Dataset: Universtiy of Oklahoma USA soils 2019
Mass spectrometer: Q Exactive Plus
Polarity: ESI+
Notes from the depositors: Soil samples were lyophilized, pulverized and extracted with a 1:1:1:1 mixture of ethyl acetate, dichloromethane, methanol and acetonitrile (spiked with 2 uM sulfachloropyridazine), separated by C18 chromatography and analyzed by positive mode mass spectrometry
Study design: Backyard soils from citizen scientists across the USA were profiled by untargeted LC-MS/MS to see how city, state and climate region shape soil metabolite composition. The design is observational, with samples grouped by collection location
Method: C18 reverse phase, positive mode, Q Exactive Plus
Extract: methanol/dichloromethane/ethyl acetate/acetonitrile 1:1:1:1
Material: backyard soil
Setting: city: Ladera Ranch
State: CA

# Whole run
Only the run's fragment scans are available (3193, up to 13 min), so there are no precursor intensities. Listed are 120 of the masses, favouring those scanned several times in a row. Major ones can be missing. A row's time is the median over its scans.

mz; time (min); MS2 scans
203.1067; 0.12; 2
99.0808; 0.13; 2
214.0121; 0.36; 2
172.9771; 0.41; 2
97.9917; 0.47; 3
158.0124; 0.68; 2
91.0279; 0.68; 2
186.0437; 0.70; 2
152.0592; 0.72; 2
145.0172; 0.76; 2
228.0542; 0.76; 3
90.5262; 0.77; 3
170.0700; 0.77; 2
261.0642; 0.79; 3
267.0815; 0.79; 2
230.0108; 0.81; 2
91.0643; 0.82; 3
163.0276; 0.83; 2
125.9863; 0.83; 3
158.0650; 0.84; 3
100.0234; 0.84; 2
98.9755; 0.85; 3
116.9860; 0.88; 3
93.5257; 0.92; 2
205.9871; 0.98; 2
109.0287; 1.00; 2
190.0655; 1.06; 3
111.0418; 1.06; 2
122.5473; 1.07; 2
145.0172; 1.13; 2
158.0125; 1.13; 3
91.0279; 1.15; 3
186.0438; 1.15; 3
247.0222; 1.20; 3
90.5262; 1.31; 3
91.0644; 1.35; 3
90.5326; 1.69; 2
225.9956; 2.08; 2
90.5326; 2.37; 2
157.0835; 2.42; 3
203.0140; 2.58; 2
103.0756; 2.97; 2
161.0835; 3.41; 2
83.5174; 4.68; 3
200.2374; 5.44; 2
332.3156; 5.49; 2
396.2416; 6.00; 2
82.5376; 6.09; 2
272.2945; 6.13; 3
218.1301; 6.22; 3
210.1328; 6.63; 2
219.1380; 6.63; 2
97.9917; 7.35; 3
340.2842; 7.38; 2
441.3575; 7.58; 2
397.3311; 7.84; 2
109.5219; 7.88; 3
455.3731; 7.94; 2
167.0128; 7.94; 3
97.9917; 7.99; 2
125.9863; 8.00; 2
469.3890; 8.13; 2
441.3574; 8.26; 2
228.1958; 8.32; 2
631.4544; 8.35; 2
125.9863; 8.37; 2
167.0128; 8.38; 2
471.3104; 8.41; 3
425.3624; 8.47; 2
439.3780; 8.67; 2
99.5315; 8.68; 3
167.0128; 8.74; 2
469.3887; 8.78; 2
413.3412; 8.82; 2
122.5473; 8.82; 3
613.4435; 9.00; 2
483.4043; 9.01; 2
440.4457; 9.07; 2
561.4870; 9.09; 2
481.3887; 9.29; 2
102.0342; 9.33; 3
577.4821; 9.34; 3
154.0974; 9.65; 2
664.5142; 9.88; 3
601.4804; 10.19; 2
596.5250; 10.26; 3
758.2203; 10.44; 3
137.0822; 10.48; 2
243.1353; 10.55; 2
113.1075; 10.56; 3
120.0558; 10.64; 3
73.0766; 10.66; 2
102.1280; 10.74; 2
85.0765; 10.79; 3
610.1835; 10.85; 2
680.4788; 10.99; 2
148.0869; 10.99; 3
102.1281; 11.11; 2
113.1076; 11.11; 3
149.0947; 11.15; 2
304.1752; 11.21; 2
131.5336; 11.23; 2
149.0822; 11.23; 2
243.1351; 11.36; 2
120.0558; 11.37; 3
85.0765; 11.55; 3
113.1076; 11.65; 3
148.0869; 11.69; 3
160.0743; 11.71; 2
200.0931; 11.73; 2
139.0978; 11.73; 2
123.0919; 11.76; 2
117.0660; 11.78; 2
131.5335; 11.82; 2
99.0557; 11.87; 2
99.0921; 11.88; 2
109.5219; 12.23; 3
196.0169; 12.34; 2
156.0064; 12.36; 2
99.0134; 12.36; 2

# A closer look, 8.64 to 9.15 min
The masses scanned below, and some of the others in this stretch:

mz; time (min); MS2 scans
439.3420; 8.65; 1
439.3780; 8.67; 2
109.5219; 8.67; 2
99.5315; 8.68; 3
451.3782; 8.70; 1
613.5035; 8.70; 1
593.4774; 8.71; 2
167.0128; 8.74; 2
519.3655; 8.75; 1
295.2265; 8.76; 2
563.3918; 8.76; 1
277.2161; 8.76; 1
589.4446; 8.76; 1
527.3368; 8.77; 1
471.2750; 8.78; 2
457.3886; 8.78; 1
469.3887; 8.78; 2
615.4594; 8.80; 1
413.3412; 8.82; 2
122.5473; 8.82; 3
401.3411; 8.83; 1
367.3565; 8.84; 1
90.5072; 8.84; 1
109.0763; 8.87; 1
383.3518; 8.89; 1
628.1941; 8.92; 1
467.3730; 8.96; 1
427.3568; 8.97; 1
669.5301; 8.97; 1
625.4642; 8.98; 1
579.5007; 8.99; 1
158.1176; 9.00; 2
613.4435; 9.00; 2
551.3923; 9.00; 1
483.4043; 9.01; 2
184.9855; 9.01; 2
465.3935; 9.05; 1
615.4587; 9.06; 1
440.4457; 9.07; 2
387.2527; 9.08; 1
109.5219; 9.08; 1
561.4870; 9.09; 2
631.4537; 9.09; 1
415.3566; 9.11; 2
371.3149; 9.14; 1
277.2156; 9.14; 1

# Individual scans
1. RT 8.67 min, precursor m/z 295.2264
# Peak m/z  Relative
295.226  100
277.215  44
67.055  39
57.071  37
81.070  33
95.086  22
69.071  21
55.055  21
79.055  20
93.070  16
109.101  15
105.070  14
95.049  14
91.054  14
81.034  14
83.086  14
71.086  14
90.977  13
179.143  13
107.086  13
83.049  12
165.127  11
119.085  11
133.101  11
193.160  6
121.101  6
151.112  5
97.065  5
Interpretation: Ion formula C18H31O3+; adduct and structure open. May be an in-source fragment. Estimated probability 1.00.
Peaks:
  55.055 C4H7+
  57.071 C4H9+
  67.055 C5H7+
  69.071 C5H9+
  71.086 C5H11+
  79.055 C6H7+
  81.034 C5H5O+
  81.070 C6H9+
  83.049 C5H7O+
  83.086 C6H11+
  91.054 C7H7+
  93.070 C7H9+
  95.049 C6H7O+
  95.086 C7H11+
  97.065 C6H9O+
  105.070 C8H9+
  107.086 C8H11+
  109.101 C8H13+
  119.085 C9H11+
  121.101 C9H13+
  133.101 C10H13+
  151.112 C10H15O+
  165.127 C11H17O+
  179.143 C12H19O+
  193.160 C13H21O+
  295.226 precursor

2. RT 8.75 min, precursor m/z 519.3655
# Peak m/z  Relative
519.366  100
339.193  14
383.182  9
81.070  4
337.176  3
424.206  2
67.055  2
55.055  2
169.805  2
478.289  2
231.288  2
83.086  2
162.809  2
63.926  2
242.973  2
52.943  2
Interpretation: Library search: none. Formula: undetermined. Low-mass fragments fit 83.086 C6H11+, 81.070 C6H9+, 67.055 C5H7+.

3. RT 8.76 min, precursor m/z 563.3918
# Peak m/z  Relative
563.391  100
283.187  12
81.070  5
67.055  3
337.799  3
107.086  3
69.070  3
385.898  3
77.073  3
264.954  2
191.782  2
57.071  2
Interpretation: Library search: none. Formula: undetermined. Low-mass fragments fit 107.086 C8H11+, 81.070 C6H9+, 69.070 C5H9+, 67.055 C5H7+.

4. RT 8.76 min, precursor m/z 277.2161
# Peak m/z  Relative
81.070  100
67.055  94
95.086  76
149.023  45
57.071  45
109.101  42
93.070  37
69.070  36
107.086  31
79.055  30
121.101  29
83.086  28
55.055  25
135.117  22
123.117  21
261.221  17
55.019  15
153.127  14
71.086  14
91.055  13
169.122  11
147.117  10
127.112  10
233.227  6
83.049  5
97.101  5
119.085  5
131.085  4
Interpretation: Ion formula C18H29O2+; adduct and structure open. May be an in-source fragment. Estimated probability 1.00.
Peaks:
  55.019 C3H3O+
  55.055 C4H7+
  57.071 C4H9+
  67.055 C5H7+
  69.070 C5H9+
  71.086 C5H11+
  79.055 C6H7+
  81.070 C6H9+
  83.049 C5H7O+
  83.086 C6H11+
  91.055 C7H7+
  93.070 C7H9+
  95.086 C7H11+
  97.101 C7H13+
  107.086 C8H11+
  109.101 C8H13+
  119.085 C9H11+
  121.101 C9H13+
  123.117 C9H15+
  127.112 C8H15O+
  131.085 C10H11+
  135.117 C10H15+
  147.117 C11H15+
  153.127 C10H17O+
  169.122 C10H17O2+
  233.227 C17H29+ (CO2 lost)

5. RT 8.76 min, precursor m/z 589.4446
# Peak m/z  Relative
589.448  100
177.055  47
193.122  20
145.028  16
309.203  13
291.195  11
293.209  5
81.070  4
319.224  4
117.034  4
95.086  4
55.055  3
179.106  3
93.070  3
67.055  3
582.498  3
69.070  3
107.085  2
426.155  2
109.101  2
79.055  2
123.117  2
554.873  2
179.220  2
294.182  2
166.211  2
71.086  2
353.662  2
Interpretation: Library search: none. Formula: undetermined. Low-mass fragments fit 107.085 C8H11+, 95.086 C7H11+, 93.070 C7H9+, 81.070 C6H9+, 69.070 C5H9+, 67.055 C5H7+.

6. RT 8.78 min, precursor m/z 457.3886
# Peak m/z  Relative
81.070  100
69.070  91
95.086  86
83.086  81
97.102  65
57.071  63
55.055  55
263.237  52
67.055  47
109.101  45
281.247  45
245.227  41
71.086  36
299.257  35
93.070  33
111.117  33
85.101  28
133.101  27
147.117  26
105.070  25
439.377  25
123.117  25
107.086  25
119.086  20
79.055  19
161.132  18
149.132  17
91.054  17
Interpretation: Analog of MG 24:1; mass difference +15.9949, +O. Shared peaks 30, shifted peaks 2. Likely C27H52O5, observed as [M+H]+. Most simply an extra oxygen (hydroxylated or oxidized form), position undetermined. The formula is firmer than the structure.
Peaks:
  55.055 C4H7+
  57.071 C4H9+
  67.055 C5H7+
  69.070 C5H9+
  71.086 C5H11+
  79.055 C6H7+
  81.070 C6H9+
  83.086 C6H11+
  85.101 C6H13+
  93.070 C7H9+
  95.086 C7H11+
  97.102 C7H13+
  105.070 C8H9+
  107.086 C8H11+
  109.101 C8H13+
  111.117 C8H15+
  119.086 C9H11+
  123.117 C9H15+
  133.101 C10H13+
  147.117 C11H15+
  149.132 C11H17+
  161.132 C12H17+

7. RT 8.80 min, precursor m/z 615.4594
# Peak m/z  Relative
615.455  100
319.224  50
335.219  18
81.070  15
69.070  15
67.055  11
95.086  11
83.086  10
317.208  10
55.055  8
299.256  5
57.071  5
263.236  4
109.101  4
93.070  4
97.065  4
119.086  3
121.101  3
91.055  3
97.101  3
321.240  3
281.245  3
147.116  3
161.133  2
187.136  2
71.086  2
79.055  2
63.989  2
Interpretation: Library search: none. Formula: undetermined. Low-mass fragments fit 121.101 C9H13+, 119.086 C9H11+, 109.101 C8H13+, 97.101 C7H13+, 97.065 C6H9O+, 95.086 C7H11+, 93.070 C7H9+, 91.055 C7H7+, 83.086 C6H11+, 81.070 C6H9+, 69.070 C5H9+, 67.055 C5H7+, 57.071 C4H9+.

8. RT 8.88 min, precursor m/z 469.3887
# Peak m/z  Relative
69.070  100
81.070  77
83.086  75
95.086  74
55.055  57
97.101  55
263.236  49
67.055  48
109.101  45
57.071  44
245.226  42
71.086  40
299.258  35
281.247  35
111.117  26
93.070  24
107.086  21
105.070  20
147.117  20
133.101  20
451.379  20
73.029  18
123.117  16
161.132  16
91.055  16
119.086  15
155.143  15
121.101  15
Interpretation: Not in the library, but it fragments like MG 24:1 offset by +27.9949 = +CO. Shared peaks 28, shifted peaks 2. So [M+H]+ of C28H52O5. The formula is firmer than the structure.
Peaks:
  55.055 C4H7+
  57.071 C4H9+
  67.055 C5H7+
  69.070 C5H9+
  71.086 C5H11+
  81.070 C6H9+
  83.086 C6H11+
  93.070 C7H9+
  95.086 C7H11+
  97.101 C7H13+
  105.070 C8H9+
  107.086 C8H11+
  109.101 C8H13+
  111.117 C8H15+
  119.086 C9H11+
  121.101 C9H13+
  123.117 C9H15+
  133.101 C10H13+
  147.117 C11H15+
  161.132 C12H17+

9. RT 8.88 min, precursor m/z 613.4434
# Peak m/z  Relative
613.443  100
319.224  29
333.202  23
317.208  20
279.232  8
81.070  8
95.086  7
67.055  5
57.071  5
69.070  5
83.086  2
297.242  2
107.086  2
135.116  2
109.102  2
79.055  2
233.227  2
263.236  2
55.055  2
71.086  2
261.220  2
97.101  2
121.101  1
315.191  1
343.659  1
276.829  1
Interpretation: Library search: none. Formula: undetermined. Low-mass fragments fit 121.101 C9H13+, 109.102 C8H13+, 107.086 C8H11+, 97.101 C7H13+, 95.086 C7H11+, 83.086 C6H11+, 81.070 C6H9+, 79.055 C6H7+, 71.086 C5H11+, 69.070 C5H9+, 67.055 C5H7+, 57.071 C4H9+.

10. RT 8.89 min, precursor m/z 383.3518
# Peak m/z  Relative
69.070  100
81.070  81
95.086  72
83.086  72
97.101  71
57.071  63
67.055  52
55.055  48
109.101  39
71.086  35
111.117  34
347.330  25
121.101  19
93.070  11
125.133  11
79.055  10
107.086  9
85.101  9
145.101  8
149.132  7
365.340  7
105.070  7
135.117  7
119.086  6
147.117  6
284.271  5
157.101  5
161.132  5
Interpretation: C24H47O3+; most likely C24H46O3 as [M+H]+. No structure assigned. Estimated probability 0.80.
Peaks:
  55.055 C4H7+
  57.071 C4H9+
  67.055 C5H7+
  69.070 C5H9+
  71.086 C5H11+
  79.055 C6H7+
  81.070 C6H9+
  83.086 C6H11+
  85.101 C6H13+
  93.070 C7H9+
  95.086 C7H11+
  97.101 C7H13+
  105.070 C8H9+
  107.086 C8H11+
  109.101 C8H13+
  111.117 C8H15+
  119.086 C9H11+
  121.101 C9H13+
  125.133 C9H17+
  135.117 C10H15+
  145.101 C11H13+
  147.117 C11H15+
  149.132 C11H17+
  161.132 C12H17+

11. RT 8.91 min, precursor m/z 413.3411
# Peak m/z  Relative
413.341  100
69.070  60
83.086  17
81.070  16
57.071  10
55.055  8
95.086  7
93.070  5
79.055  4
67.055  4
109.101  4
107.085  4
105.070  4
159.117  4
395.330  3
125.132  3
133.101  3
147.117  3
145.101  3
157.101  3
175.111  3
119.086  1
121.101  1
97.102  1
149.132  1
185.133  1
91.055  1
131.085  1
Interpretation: Ion formula C28H45O2+; adduct and structure open. Estimated probability 1.00.
Peaks:
  55.055 C4H7+
  57.071 C4H9+
  67.055 C5H7+
  69.070 C5H9+
  79.055 C6H7+
  81.070 C6H9+
  83.086 C6H11+
  93.070 C7H9+
  95.086 C7H11+
  105.070 C8H9+
  107.085 C8H11+
  109.101 C8H13+
  125.132 C9H17+
  133.101 C10H13+
  145.101 C11H13+
  147.117 C11H15+
  157.101 C12H13+
  159.117 C12H15+
  175.111 C12H15O+
  395.330 C28H43O+ (H2O lost)
  413.341 precursor

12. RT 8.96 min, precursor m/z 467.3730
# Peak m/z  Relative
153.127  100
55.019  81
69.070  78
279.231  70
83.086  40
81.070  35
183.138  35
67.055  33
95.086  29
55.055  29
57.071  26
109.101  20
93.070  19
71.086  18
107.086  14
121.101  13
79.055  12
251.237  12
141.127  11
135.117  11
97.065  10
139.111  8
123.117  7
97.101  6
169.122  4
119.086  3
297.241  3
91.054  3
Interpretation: Tentative composition C28H51O5+. Estimated probability 0.57.
Peaks:
  55.019 C3H3O+
  55.055 C4H7+
  57.071 C4H9+
  67.055 C5H7+
  69.070 C5H9+
  71.086 C5H11+
  79.055 C6H7+
  81.070 C6H9+
  83.086 C6H11+
  93.070 C7H9+
  95.086 C7H11+
  97.065 C6H9O+
  97.101 C7H13+
  107.086 C8H11+
  109.101 C8H13+
  121.101 C9H13+
  123.117 C9H15+
  135.117 C10H15+
  139.111 C9H15O+
  141.127 C9H17O+
  153.127 C10H17O+
  183.138 C11H19O2+
  251.237 C17H31O+

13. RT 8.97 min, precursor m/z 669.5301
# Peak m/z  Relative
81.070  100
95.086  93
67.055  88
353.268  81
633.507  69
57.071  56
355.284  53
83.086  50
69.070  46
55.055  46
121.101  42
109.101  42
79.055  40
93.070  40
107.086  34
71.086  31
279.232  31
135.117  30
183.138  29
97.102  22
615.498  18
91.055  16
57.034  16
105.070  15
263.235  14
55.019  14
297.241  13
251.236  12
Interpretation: Tentative composition C39H73O8+. Estimated probability 0.55.
Peaks:
  55.019 C3H3O+
  55.055 C4H7+
  57.034 C3H5O+
  57.071 C4H9+
  67.055 C5H7+
  69.070 C5H9+
  71.086 C5H11+
  79.055 C6H7+
  81.070 C6H9+
  83.086 C6H11+
  91.055 C7H7+
  93.070 C7H9+
  95.086 C7H11+
  97.102 C7H13+
  105.070 C8H9+
  107.086 C8H11+
  109.101 C8H13+
  121.101 C9H13+
  135.117 C10H15+
  183.138 C11H19O2+
  279.232 C18H31O2+
  355.284 C21H39O4+
  615.498 C39H67O5+ (3 H2O lost)

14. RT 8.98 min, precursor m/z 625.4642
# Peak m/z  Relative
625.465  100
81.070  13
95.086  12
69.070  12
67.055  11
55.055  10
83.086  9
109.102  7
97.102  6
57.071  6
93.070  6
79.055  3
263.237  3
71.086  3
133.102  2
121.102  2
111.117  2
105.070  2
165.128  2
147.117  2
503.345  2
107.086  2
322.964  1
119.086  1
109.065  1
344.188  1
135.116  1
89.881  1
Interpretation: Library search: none. Tentative formulas, best first: C34H66NaO8+, score 0.29. Low-mass fragments fit 165.128 C11H17O+, 147.117 C11H15+, 133.102 C10H13+, 121.102 C9H13+, 119.086 C9H11+, 111.117 C8H15+, 109.102 C8H13+, 109.065 C7H9O+, 107.086 C8H11+, 105.070 C8H9+, 97.102 C7H13+, 95.086 C7H11+, 93.070 C7H9+, 83.086 C6H11+, 81.070 C6H9+, 79.055 C6H7+, 71.086 C5H11+, 69.070 C5H9+, 67.055 C5H7+, 55.055 C4H7+.

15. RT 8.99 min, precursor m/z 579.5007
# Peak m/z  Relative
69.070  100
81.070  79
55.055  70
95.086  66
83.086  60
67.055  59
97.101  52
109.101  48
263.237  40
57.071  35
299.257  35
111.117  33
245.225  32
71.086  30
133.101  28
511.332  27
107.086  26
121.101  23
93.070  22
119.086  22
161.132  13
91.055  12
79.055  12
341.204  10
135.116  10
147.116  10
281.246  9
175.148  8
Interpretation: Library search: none. Formula: undetermined. Low-mass fragments fit 161.132 C12H17+, 133.101 C10H13+, 121.101 C9H13+, 119.086 C9H11+, 111.117 C8H15+, 109.101 C8H13+, 107.086 C8H11+, 97.101 C7H13+, 95.086 C7H11+, 93.070 C7H9+, 91.055 C7H7+, 83.086 C6H11+, 81.070 C6H9+, 79.055 C6H7+, 71.086 C5H11+, 69.070 C5H9+, 67.055 C5H7+, 57.071 C4H9+, 55.055 C4H7+.

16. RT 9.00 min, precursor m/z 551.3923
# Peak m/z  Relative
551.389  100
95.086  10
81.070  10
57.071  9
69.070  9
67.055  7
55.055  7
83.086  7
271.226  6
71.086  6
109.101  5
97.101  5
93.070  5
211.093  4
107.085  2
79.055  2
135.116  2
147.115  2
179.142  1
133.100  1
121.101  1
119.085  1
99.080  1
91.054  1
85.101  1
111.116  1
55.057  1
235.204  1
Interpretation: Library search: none. Formula: undetermined. Low-mass fragments fit 121.101 C9H13+, 119.085 C9H11+, 109.101 C8H13+, 107.085 C8H11+, 99.080 C6H11O+, 97.101 C7H13+, 95.086 C7H11+, 93.070 C7H9+, 91.054 C7H7+, 85.101 C6H13+, 83.086 C6H11+, 81.070 C6H9+, 79.055 C6H7+, 71.086 C5H11+, 69.070 C5H9+, 67.055 C5H7+, 57.071 C4H9+.

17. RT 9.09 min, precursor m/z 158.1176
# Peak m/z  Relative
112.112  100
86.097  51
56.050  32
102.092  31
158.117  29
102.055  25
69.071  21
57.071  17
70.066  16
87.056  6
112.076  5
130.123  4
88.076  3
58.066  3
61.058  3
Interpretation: C8H16NO2+; most likely C8H15NO2 as [M+H]+. No structure assigned. Estimated probability 0.86.
Candidates for C8H15NO2 [M+H]+, with the chance of each:
  2-(ethenylamino)-4-methylpentanoic acid, C=CNC(CC(C)C)C(=O)O 0.13
  2-methyl-4-(2-methylpropyl)-1,3-oxazolidin-5-one, CC(C)CC1NC(C)OC1=O 0.04
  other 0.83
Peaks:
  56.050 C3H6N+
  57.071 C4H9+
  69.071 C5H9+ (C3H7NO2 lost)
  70.066 C4H8N+ (C4H8O2 lost)
  86.097 C5H12N+ (C3H4O2 lost)
  102.055 C4H8NO2+ (C4H8 lost)
  102.092 C5H12NO+ (C3H4O lost)
  112.076 C6H10NO+ (C2H6O lost)
  112.112 C7H14N+ (CH2O2 lost)
  158.117 precursor

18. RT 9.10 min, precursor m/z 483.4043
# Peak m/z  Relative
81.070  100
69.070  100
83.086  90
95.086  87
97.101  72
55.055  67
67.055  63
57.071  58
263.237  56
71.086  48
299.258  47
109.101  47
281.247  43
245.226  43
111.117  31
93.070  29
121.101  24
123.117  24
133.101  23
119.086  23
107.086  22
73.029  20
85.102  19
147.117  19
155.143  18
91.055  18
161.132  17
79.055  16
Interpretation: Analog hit: MG 24:1 | [M+H]+ | delta +42.0106 | +C2H2O. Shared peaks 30, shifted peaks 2. Likely C29H54O5, observed as [M+H]+. Treat the relationship as a lead only.
Peaks:
  55.055 C4H7+
  57.071 C4H9+
  67.055 C5H7+
  69.070 C5H9+
  71.086 C5H11+
  79.055 C6H7+
  81.070 C6H9+
  83.086 C6H11+
  85.102 C6H13+
  93.070 C7H9+
  95.086 C7H11+
  97.101 C7H13+
  107.086 C8H11+
  109.101 C8H13+
  111.117 C8H15+
  119.086 C9H11+
  121.101 C9H13+
  123.117 C9H15+
  133.101 C10H13+
  147.117 C11H15+
  161.132 C12H17+

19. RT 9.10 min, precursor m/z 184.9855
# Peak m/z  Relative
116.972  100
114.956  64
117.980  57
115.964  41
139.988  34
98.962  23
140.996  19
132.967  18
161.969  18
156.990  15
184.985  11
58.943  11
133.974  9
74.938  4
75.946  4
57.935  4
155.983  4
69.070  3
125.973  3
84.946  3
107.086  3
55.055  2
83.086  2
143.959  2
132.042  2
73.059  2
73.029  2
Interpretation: Likely inorganic or metal-containing ion. Estimated probability 0.80.

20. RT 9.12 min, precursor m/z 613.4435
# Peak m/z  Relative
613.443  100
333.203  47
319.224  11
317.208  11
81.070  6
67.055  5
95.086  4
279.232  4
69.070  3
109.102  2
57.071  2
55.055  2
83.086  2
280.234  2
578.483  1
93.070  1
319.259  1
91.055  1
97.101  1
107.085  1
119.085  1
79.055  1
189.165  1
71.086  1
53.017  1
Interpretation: Tentative composition C36H62NaO6+. This ion alone may not settle the call.

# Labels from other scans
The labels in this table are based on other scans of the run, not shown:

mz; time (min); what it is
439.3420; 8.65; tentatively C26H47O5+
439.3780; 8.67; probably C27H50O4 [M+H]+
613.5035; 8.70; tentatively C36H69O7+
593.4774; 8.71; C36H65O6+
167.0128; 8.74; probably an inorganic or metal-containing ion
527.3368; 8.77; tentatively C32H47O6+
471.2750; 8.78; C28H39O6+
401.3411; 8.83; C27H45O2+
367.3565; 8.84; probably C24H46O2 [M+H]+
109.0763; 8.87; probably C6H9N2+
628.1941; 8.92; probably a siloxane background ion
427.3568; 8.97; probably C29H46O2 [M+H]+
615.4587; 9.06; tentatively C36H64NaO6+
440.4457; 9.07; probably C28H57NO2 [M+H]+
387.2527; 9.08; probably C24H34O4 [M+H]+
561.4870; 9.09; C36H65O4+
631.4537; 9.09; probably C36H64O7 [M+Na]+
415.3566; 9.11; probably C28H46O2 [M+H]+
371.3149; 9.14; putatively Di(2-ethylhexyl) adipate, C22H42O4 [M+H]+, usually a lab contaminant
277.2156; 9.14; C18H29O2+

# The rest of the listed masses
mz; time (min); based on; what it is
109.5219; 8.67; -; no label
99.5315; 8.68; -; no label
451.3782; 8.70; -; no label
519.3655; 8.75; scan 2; no label
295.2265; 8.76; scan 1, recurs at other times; C18H31O3+ (perhaps background, or a peak's tail)
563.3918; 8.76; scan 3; no label
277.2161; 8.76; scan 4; C18H29O2+
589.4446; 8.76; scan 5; no label
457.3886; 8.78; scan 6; probably C27H52O5 [M+H]+
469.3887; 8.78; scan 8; probably C28H52O5 [M+H]+
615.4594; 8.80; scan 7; no label
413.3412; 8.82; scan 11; C28H45O2+
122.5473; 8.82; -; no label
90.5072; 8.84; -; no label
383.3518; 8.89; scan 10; probably C24H46O3 [M+H]+
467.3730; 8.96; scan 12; tentatively C28H51O5+
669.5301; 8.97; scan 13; tentatively C39H73O8+
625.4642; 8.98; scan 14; no label
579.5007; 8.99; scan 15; no label
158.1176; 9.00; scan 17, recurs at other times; probably C8H15NO2 [M+H]+ (perhaps background, or a peak's tail)
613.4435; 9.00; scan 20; tentatively C36H62NaO6+
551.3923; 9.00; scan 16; no label
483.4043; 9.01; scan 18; probably C29H54O5 [M+H]+
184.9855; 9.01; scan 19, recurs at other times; probably an inorganic or metal-containing ion (perhaps background, or a peak's tail)
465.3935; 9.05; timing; probably [M+H-H2O]+ of the molecule that gives 483.4043 (C29H54O5)
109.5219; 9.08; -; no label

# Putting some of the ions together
- At 9.01 min, 2 masses probably come from one molecule, C29H54O5: 483.4043 [M+H]+ and 465.3935 [M+H-H2O]+.